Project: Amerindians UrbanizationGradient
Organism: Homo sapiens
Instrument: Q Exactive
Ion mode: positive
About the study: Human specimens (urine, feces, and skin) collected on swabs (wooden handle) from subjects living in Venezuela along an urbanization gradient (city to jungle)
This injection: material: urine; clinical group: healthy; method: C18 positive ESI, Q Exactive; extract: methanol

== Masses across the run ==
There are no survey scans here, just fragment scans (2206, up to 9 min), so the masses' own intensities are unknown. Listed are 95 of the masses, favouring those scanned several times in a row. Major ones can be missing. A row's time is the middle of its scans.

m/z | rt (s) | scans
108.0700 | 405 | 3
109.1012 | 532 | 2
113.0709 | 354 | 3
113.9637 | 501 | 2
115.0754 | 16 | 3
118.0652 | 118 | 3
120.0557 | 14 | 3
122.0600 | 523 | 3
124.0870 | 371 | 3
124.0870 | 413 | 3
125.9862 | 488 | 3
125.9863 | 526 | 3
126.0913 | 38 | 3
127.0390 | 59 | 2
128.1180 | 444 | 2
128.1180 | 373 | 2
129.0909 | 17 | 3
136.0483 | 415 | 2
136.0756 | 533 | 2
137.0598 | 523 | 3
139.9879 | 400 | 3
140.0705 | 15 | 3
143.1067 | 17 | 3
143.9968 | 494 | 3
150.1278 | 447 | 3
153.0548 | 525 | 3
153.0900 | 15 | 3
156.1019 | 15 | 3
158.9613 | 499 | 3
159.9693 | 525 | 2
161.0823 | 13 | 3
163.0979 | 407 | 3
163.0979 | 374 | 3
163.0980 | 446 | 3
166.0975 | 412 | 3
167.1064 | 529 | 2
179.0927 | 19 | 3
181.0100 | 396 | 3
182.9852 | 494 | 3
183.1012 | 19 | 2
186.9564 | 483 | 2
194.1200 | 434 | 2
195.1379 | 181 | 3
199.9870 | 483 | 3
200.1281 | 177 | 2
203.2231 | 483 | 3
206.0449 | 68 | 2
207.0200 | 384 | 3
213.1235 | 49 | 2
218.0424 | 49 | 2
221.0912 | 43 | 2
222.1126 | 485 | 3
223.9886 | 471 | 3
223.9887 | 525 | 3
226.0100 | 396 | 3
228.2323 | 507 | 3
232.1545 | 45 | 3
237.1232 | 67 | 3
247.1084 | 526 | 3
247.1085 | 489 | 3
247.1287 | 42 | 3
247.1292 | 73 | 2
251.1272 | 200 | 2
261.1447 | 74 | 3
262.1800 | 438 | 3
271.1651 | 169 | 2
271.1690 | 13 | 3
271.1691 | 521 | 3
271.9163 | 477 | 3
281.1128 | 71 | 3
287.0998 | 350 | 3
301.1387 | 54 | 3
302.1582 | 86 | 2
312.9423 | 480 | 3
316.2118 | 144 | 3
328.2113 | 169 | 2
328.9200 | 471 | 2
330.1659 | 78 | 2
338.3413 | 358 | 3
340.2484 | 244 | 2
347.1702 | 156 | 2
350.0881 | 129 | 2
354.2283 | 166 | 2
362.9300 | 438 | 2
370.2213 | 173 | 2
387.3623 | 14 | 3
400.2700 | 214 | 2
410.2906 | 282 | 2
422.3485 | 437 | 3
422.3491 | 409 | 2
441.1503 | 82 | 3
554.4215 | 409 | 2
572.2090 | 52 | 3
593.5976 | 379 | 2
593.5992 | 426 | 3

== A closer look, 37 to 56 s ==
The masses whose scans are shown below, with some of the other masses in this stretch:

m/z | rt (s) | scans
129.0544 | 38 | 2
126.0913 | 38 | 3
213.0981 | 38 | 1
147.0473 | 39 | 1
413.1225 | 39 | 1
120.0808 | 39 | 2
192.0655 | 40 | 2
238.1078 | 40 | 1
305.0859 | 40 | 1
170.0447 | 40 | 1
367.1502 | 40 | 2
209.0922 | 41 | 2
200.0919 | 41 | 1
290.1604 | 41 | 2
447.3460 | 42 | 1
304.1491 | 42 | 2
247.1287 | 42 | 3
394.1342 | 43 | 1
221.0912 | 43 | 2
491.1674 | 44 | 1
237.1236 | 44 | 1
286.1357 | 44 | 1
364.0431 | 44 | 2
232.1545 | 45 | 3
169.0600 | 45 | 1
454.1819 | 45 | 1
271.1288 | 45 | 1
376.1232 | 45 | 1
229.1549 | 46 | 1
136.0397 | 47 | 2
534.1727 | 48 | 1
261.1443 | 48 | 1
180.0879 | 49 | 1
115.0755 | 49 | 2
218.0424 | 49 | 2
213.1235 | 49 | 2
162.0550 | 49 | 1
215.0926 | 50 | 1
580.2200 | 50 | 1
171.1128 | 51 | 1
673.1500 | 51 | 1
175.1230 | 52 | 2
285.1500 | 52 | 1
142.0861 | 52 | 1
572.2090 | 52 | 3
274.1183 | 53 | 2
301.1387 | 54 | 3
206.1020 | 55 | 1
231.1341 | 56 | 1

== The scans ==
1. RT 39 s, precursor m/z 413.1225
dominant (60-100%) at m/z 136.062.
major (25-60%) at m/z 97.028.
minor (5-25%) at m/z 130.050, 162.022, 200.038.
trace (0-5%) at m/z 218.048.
C15H21N6O6S+; most likely C15H20N6O6S as [M+H]+. No structure assigned.
Candidates for C15H20N6O6S [M+H]+, with the chance of each:
  CC(=O)NC(CSCC1OC(n2cnc3c(N)ncnc32)C(O)C1O)C(=O)O (in silico), p=0.22
  something else, p=0.78
Peaks:
  97.028 C5H5O2+
  130.050 C5H8NO3+
  136.062 C5H6N5+
  162.022 C5H8NO3S+
  200.038 C8H10NO3S+
  218.048 C8H12NO4S+ (loss of C7H9N5O2)

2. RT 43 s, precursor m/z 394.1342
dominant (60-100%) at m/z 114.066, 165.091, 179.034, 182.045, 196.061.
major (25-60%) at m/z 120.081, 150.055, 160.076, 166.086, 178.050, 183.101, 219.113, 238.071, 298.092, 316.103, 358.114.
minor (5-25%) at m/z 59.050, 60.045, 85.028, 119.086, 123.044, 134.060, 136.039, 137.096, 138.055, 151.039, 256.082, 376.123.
C15H24NO11+; most likely C15H23NO11 as [M+H]+. No structure assigned.
Candidates for C15H23NO11 [M+H]+, with the chance of each:
  CC(=O)NC1C(O)CC(O)(C(=O)O)OC1C(OC(C)=O)C(O)COC(C)=O, p=0.24
  CC(=O)NC1C(O)CC(O)(C(=O)O)OC1C(O)C(COC(C)=O)OC(C)=O, p=0.07
  CC(=O)NC(C(O)CC(=O)C(=O)O)C(O)C(OC(C)=O)C(O)COC(C)=O, p=0.04
  something else, p=0.65
Peaks:
  59.050 C3H7O+
  60.045 C2H6NO+
  85.028 C4H5O2+
  119.086 C9H11+
  120.081 C8H10N+
  123.044 C7H7O2+
  134.060 C8H8NO+
  136.039 C7H6NO2+
  137.096 C9H13O+
  138.055 C7H8NO2+
  150.055 C8H8NO2+
  151.039 C8H7O3+
  160.076 C10H10NO+
  165.091 C10H13O2+
  166.086 C9H12NO2+
  178.050 C9H8NO3+
  179.034 C9H7O4+
  182.045 C8H8NO4+
  183.101 C10H15O3+
  196.061 C9H10NO4+ (loss of C6H14O7)
  256.082 C11H14NO6+ (loss of C4H10O5)
  298.092 C13H16NO7+
  316.103 C13H18NO8+ (loss of C2H6O3)
  358.114 C15H20NO9+ (loss of 2 H2O)
  376.123 C15H22NO10+ (loss of H2O)

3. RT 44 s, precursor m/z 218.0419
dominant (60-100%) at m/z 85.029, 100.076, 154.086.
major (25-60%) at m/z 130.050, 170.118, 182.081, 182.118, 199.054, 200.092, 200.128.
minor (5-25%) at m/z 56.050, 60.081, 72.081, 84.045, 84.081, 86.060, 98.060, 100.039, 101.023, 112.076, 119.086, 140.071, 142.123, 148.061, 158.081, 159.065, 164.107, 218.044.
Small ions: 130.050 C5H8NO3+, 101.023 C4H5O3+, 100.039 C4H6NO2+, 98.060 C5H8NO+, 85.029 C4H5O2+, 84.045 C4H6NO+, 60.081 C3H10N+, 56.050 C3H6N+. Possible markers: 85.029 (the acylcarnitine marker), 84.045 (glutamate or glutamine fragment).

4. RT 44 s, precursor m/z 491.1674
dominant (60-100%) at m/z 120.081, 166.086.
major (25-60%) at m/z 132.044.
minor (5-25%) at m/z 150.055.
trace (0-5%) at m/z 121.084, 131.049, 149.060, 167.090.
Small ions: 120.081 C8H10N+. Possible markers: 120.081 (phenylalanine immonium).

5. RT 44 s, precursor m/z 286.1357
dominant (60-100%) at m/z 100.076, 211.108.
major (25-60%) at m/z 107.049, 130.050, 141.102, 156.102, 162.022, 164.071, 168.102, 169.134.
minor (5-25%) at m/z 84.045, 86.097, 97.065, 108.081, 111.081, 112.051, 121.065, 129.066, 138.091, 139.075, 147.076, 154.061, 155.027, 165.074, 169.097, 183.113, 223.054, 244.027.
Small ions: 156.102 C8H14NO2+, 147.076 C5H11N2O3+, 130.050 C5H8NO3+, 129.066 C5H9N2O2+, 108.081 C7H10N+, 100.076 C5H10NO+, 97.065 C6H9O+, 86.097 C5H12N+, 84.045 C4H6NO+. Possible markers: 84.045 (glutamate or glutamine fragment).

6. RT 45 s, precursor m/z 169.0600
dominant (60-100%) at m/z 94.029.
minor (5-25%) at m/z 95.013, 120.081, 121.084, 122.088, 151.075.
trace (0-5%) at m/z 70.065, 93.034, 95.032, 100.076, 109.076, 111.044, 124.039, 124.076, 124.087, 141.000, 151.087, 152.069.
C7H9N2O3+; most likely C7H8N2O3 as [M+H]+. No structure assigned.
Peaks:
  94.029 C5H4NO+ (loss of C2H5NO2)
  95.013 C5H3O2+ (loss of C2H6N2O)

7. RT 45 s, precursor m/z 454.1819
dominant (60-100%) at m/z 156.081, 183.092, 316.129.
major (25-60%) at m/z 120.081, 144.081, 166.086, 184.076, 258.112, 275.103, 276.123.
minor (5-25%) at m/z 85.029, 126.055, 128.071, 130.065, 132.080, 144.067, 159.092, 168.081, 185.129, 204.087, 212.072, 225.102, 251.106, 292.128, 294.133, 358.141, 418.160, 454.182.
Tentative formulas, best first: C20H28N3O9+, score 0.49. Mass differences fit 2 H2O to 418.160. Small ions: 159.092 C10H11N2+, 156.081 C11H10N+, 144.081 C10H10N+, 132.080 C9H10N+, 130.065 C9H8N+, 120.081 C8H10N+, 85.029 C4H5O2+. Possible markers: 130.065 (indole methylene), 120.081 (phenylalanine immonium).

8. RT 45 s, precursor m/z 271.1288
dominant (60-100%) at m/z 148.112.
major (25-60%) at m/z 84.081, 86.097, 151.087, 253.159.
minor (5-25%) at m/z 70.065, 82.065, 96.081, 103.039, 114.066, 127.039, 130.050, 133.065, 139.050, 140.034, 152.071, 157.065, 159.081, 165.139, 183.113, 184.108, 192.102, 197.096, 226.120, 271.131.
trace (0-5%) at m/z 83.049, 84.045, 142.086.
C12H19N2O5+; most likely C12H18N2O5 as [M+H]+. No structure assigned. Likely class: Carboxylic acids and derivatives.
Peaks:
  70.065 C4H8N+
  82.065 C5H8N+ (loss of C7H11NO5)
  83.049 C5H7O+ (loss of C7H12N2O4)
  84.045 C4H6NO+ (loss of C8H13NO4)
  84.081 C5H10N+ (loss of C7H9NO5)
  86.097 C5H12N+ (loss of C7H7NO5)
  96.081 C6H10N+ (loss of C6H9NO5)
  103.039 C4H7O3+ (loss of C8H12N2O2)
  127.039 C6H7O3+ (loss of C6H12N2O2)
  130.050 C5H8NO3+ (loss of C7H11NO2)
  133.065 C9H9O+ (loss of C3H10N2O4)
  139.050 C6H7N2O2+ (loss of C6H12O3)
  140.034 C6H6NO3+ (loss of C6H13NO2)
  142.086 C7H12NO2+ (loss of C5H7NO3)
  148.112 C10H14N+ (loss of C2H5NO5)
  151.087 C8H11N2O+ (loss of C4H8O4)
  152.071 C8H10NO2+ (loss of C4H9NO3)
  157.065 C11H9O+
  159.081 C11H11O+
  165.139 C10H17N2+ (loss of C2H2O5)
  183.113 C9H15N2O2+ (loss of C3H4O3)
  192.102 C11H14NO2+ (loss of CH5NO3)
  271.131 precursor

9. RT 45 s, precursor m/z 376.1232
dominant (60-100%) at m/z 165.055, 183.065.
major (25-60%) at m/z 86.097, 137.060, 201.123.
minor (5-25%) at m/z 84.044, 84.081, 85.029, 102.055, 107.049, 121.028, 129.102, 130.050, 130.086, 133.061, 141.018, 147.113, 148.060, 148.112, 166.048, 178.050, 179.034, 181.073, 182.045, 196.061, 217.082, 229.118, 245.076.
Ion formula C15H22NO10+; adduct and structure open. Likely class: Organooxygen compounds.
Peaks:
  85.029 C4H5O2+
  107.049 C7H7O+
  121.028 C7H5O2+
  137.060 C8H9O2+
  141.018 C6H5O4+
  165.055 C9H9O3+
  178.050 C9H8NO3+ (loss of C6H14O7)
  179.034 C9H7O4+ (loss of C6H15NO6)
  182.045 C8H8NO4+ (loss of C7H14O6)
  183.065 C9H11O4+ (loss of C6H11NO6)
  196.061 C9H10NO4+ (loss of C6H12O6)

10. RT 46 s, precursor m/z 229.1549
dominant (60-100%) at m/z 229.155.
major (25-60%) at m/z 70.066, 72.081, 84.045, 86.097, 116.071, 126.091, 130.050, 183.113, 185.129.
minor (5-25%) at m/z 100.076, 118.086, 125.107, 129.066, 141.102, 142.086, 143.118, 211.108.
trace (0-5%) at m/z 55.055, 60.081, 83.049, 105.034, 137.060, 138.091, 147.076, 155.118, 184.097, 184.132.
C11H21N2O3+; most likely C11H20N2O3 as [M+H]+. No structure assigned. Likely class: Carboxylic acids and derivatives.
Peaks:
  55.055 C4H7+ (loss of C7H14N2O3)
  60.081 C3H10N+ (loss of C8H11NO3)
  70.066 C4H8N+ (loss of C7H13NO3)
  72.081 C4H10N+ (loss of C7H11NO3)
  83.049 C5H7O+ (loss of C6H14N2O2)
  84.045 C4H6NO+ (loss of C7H15NO2)
  86.097 C5H12N+ (loss of C6H9NO3)
  100.076 C5H10NO+ (loss of C6H11NO2)
  105.034 C7H5O+
  116.071 C5H10NO2+ (loss of C6H11NO)
  118.086 C5H12NO2+ (loss of C6H9NO)
  125.107 C7H13N2+ (loss of C4H8O3)
  126.091 C7H12NO+ (loss of C4H9NO2)
  129.066 C5H9N2O2+ (loss of C6H12O)
  130.050 C5H8NO3+ (loss of C6H13N)
  137.060 C8H9O2+
  138.091 C8H12NO+ (loss of C3H9NO2)
  141.102 C7H13N2O+ (loss of C4H8O2)
  142.086 C7H12NO2+ (loss of C4H9NO)
  143.118 C7H15N2O+ (loss of C4H6O2)
  147.076 C5H11N2O3+ (loss of C6H10)
  155.118 C8H15N2O+ (loss of C3H6O2)
  183.113 C9H15N2O2+ (loss of C2H6O)
  184.097 C9H14NO3+ (loss of C2H7N)
  185.129 C9H17N2O2+ (loss of C2H4O)
  229.155 precursor

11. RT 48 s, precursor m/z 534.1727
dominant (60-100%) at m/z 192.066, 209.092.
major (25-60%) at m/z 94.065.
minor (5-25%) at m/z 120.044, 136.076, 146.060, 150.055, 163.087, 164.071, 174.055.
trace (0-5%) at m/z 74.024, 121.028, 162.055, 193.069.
Tentative formulas, best first: C24H28N3O11+, score 0.12. Small ions: 94.065 C6H8N+.

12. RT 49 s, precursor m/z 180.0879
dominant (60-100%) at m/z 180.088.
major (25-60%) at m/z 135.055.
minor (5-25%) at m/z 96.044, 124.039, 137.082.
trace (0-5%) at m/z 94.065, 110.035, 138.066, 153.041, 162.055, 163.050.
Ion formula probably C7H10N5O+.

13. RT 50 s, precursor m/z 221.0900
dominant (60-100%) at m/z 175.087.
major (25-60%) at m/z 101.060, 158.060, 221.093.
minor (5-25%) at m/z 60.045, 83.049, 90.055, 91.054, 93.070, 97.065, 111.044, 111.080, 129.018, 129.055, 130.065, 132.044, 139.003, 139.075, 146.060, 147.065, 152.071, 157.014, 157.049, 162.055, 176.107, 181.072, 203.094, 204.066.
Small ions: 152.071 C8H10NO2+, 111.044 C6H7O2+, 101.060 C5H9O2+, 97.065 C6H9O+, 93.070 C7H9+, 91.054 C7H7+, 90.055 C3H8NO2+, 83.049 C5H7O+, 60.045 C2H6NO+.

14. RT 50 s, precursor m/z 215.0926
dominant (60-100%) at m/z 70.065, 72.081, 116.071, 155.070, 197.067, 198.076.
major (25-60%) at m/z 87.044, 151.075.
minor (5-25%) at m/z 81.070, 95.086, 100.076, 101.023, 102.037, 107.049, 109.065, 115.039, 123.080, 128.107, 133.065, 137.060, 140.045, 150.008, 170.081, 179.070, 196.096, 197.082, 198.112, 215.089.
Mass differences fit H2O to 197.082, C2H4O2 to 155.070, CH2O2 + H2O to 151.075. Small ions: 155.070 C8H11O3+, 115.039 C5H7O3+, 109.065 C7H9O+, 101.023 C4H5O3+, 95.086 C7H11+, 87.044 C4H7O2+, 81.070 C6H9+, 72.081 C4H10N+, 70.065 C4H8N+. Possible markers: 70.065 (proline immonium).

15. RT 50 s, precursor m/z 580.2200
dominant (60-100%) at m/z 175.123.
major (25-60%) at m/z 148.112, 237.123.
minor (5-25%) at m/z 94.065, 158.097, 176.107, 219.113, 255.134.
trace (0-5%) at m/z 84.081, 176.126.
Small ions: 158.097 C11H12N+, 148.112 C10H14N+, 94.065 C6H8N+.

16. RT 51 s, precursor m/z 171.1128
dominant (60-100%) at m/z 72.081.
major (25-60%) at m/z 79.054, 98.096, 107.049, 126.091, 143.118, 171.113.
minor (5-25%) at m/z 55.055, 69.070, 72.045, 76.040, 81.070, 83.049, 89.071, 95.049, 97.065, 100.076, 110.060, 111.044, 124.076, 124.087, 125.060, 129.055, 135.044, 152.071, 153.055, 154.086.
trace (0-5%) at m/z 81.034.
Ion formula C8H15N2O2+; adduct and structure open.
Peaks:
  55.055 C4H7+ (loss of C4H8N2O2)
  69.070 C5H9+ (loss of C3H6N2O2)
  72.045 C3H6NO+ (loss of C5H9NO)
  72.081 C4H10N+ (loss of C4H5NO2)
  76.040 C2H6NO2+ (loss of C6H9N)
  79.054 C6H7+ (loss of C2H8N2O2)
  81.034 C5H5O+ (loss of C3H10N2O)
  81.070 C6H9+ (loss of C2H6N2O2)
  83.049 C5H7O+ (loss of C3H8N2O)
  89.071 C3H9N2O+ (loss of C5H6O)
  95.049 C6H7O+ (loss of C2H8N2O)
  97.065 C6H9O+ (loss of C2H6N2O)
  98.096 C6H12N+ (loss of C2H3NO2)
  100.076 C5H10NO+ (loss of C3H5NO)
  107.049 C7H7O+
  110.060 C6H8NO+ (loss of C2H7NO)
  111.044 C6H7O2+ (loss of C2H8N2)
  124.076 C7H10NO+ (loss of CH5NO)
  125.060 C7H9O2+ (loss of CH6N2)
  126.091 C7H12NO+ (loss of CH3NO)
  143.118 C7H15N2O+ (loss of CO)
  154.086 C8H12NO2+ (loss of NH3)
  171.113 precursor

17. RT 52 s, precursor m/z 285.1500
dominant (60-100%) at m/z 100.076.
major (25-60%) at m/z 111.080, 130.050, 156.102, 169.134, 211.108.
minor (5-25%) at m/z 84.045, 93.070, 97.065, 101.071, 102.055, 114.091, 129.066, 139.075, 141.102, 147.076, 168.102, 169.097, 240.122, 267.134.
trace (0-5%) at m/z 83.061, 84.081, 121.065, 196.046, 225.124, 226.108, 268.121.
Small ions: 97.065 C6H9O+, 93.070 C7H9+, 84.045 C4H6NO+. Possible markers: 84.045 (glutamate or glutamine fragment).

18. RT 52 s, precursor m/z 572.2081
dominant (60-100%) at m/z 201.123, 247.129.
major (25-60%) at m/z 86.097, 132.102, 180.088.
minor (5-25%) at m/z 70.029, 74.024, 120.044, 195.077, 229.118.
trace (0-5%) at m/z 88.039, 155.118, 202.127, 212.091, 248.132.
Small ions: 86.097 C5H12N+, 74.024 C2H4NO2+, 70.029 C3H4NO+. Possible markers: 86.097 (leucine or isoleucine immonium).

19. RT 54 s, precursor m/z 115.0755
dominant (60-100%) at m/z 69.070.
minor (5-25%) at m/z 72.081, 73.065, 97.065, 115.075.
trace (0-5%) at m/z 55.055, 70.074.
Ion formula C6H11O2+; adduct and structure open. Likely class: Lactones. Possibly formed in the source.
Peaks:
  55.055 C4H7+ (loss of C2H4O2)
  69.070 C5H9+ (loss of CH2O2)
  73.065 C4H9O+ (loss of C2H2O)
  97.065 C6H9O+ (loss of H2O)
  115.075 precursor

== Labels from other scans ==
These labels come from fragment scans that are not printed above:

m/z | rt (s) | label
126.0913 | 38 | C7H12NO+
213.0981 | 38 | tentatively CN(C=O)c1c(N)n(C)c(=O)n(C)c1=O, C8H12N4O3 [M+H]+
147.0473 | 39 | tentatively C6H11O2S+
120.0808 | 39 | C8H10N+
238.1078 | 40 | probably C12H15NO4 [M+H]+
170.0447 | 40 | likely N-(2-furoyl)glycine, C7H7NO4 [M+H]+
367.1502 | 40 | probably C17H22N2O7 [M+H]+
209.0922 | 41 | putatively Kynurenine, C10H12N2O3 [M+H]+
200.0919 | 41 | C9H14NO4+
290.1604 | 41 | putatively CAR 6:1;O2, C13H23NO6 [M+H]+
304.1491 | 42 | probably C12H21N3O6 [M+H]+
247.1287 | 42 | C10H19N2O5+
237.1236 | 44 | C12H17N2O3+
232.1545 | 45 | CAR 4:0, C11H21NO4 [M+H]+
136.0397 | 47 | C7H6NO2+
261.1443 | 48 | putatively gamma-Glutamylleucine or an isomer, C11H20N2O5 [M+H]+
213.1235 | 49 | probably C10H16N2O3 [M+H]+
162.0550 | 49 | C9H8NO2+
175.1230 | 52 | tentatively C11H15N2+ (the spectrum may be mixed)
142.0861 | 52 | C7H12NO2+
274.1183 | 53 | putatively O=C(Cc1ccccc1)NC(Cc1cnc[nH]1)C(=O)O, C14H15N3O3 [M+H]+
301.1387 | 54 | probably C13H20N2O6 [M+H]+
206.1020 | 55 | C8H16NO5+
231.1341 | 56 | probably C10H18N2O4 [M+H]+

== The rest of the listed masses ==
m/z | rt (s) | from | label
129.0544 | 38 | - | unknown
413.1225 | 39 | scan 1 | probably C15H20N6O6S [M+H]+
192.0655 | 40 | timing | probably [M+H-NH3]+ of the molecule that gives 209.0922 (putatively Kynurenine)
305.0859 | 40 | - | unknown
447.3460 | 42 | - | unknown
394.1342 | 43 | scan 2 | probably C15H23NO11 [M+H]+
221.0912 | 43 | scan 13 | unknown
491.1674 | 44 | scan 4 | unknown
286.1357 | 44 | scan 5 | unknown
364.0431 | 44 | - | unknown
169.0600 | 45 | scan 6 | probably C7H8N2O3 [M+H]+
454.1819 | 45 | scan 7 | unknown
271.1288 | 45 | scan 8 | probably C12H18N2O5 [M+H]+
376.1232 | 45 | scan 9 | C15H22NO10+
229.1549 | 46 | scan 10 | probably C11H20N2O3 [M+H]+
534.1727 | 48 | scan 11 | unknown
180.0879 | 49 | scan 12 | tentatively C7H10N5O+
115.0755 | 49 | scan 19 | C6H11O2+
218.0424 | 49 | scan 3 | unknown
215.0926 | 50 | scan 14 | unknown
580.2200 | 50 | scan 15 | unknown
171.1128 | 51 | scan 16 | C8H15N2O2+
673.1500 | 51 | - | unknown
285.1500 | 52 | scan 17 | unknown
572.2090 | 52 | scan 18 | unknown

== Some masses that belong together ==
- At 41 s, 2 masses probably come from one molecule, putatively Kynurenine (C10H12N2O3): 209.0922 [M+H]+ and 192.0655 [M+H-NH3]+.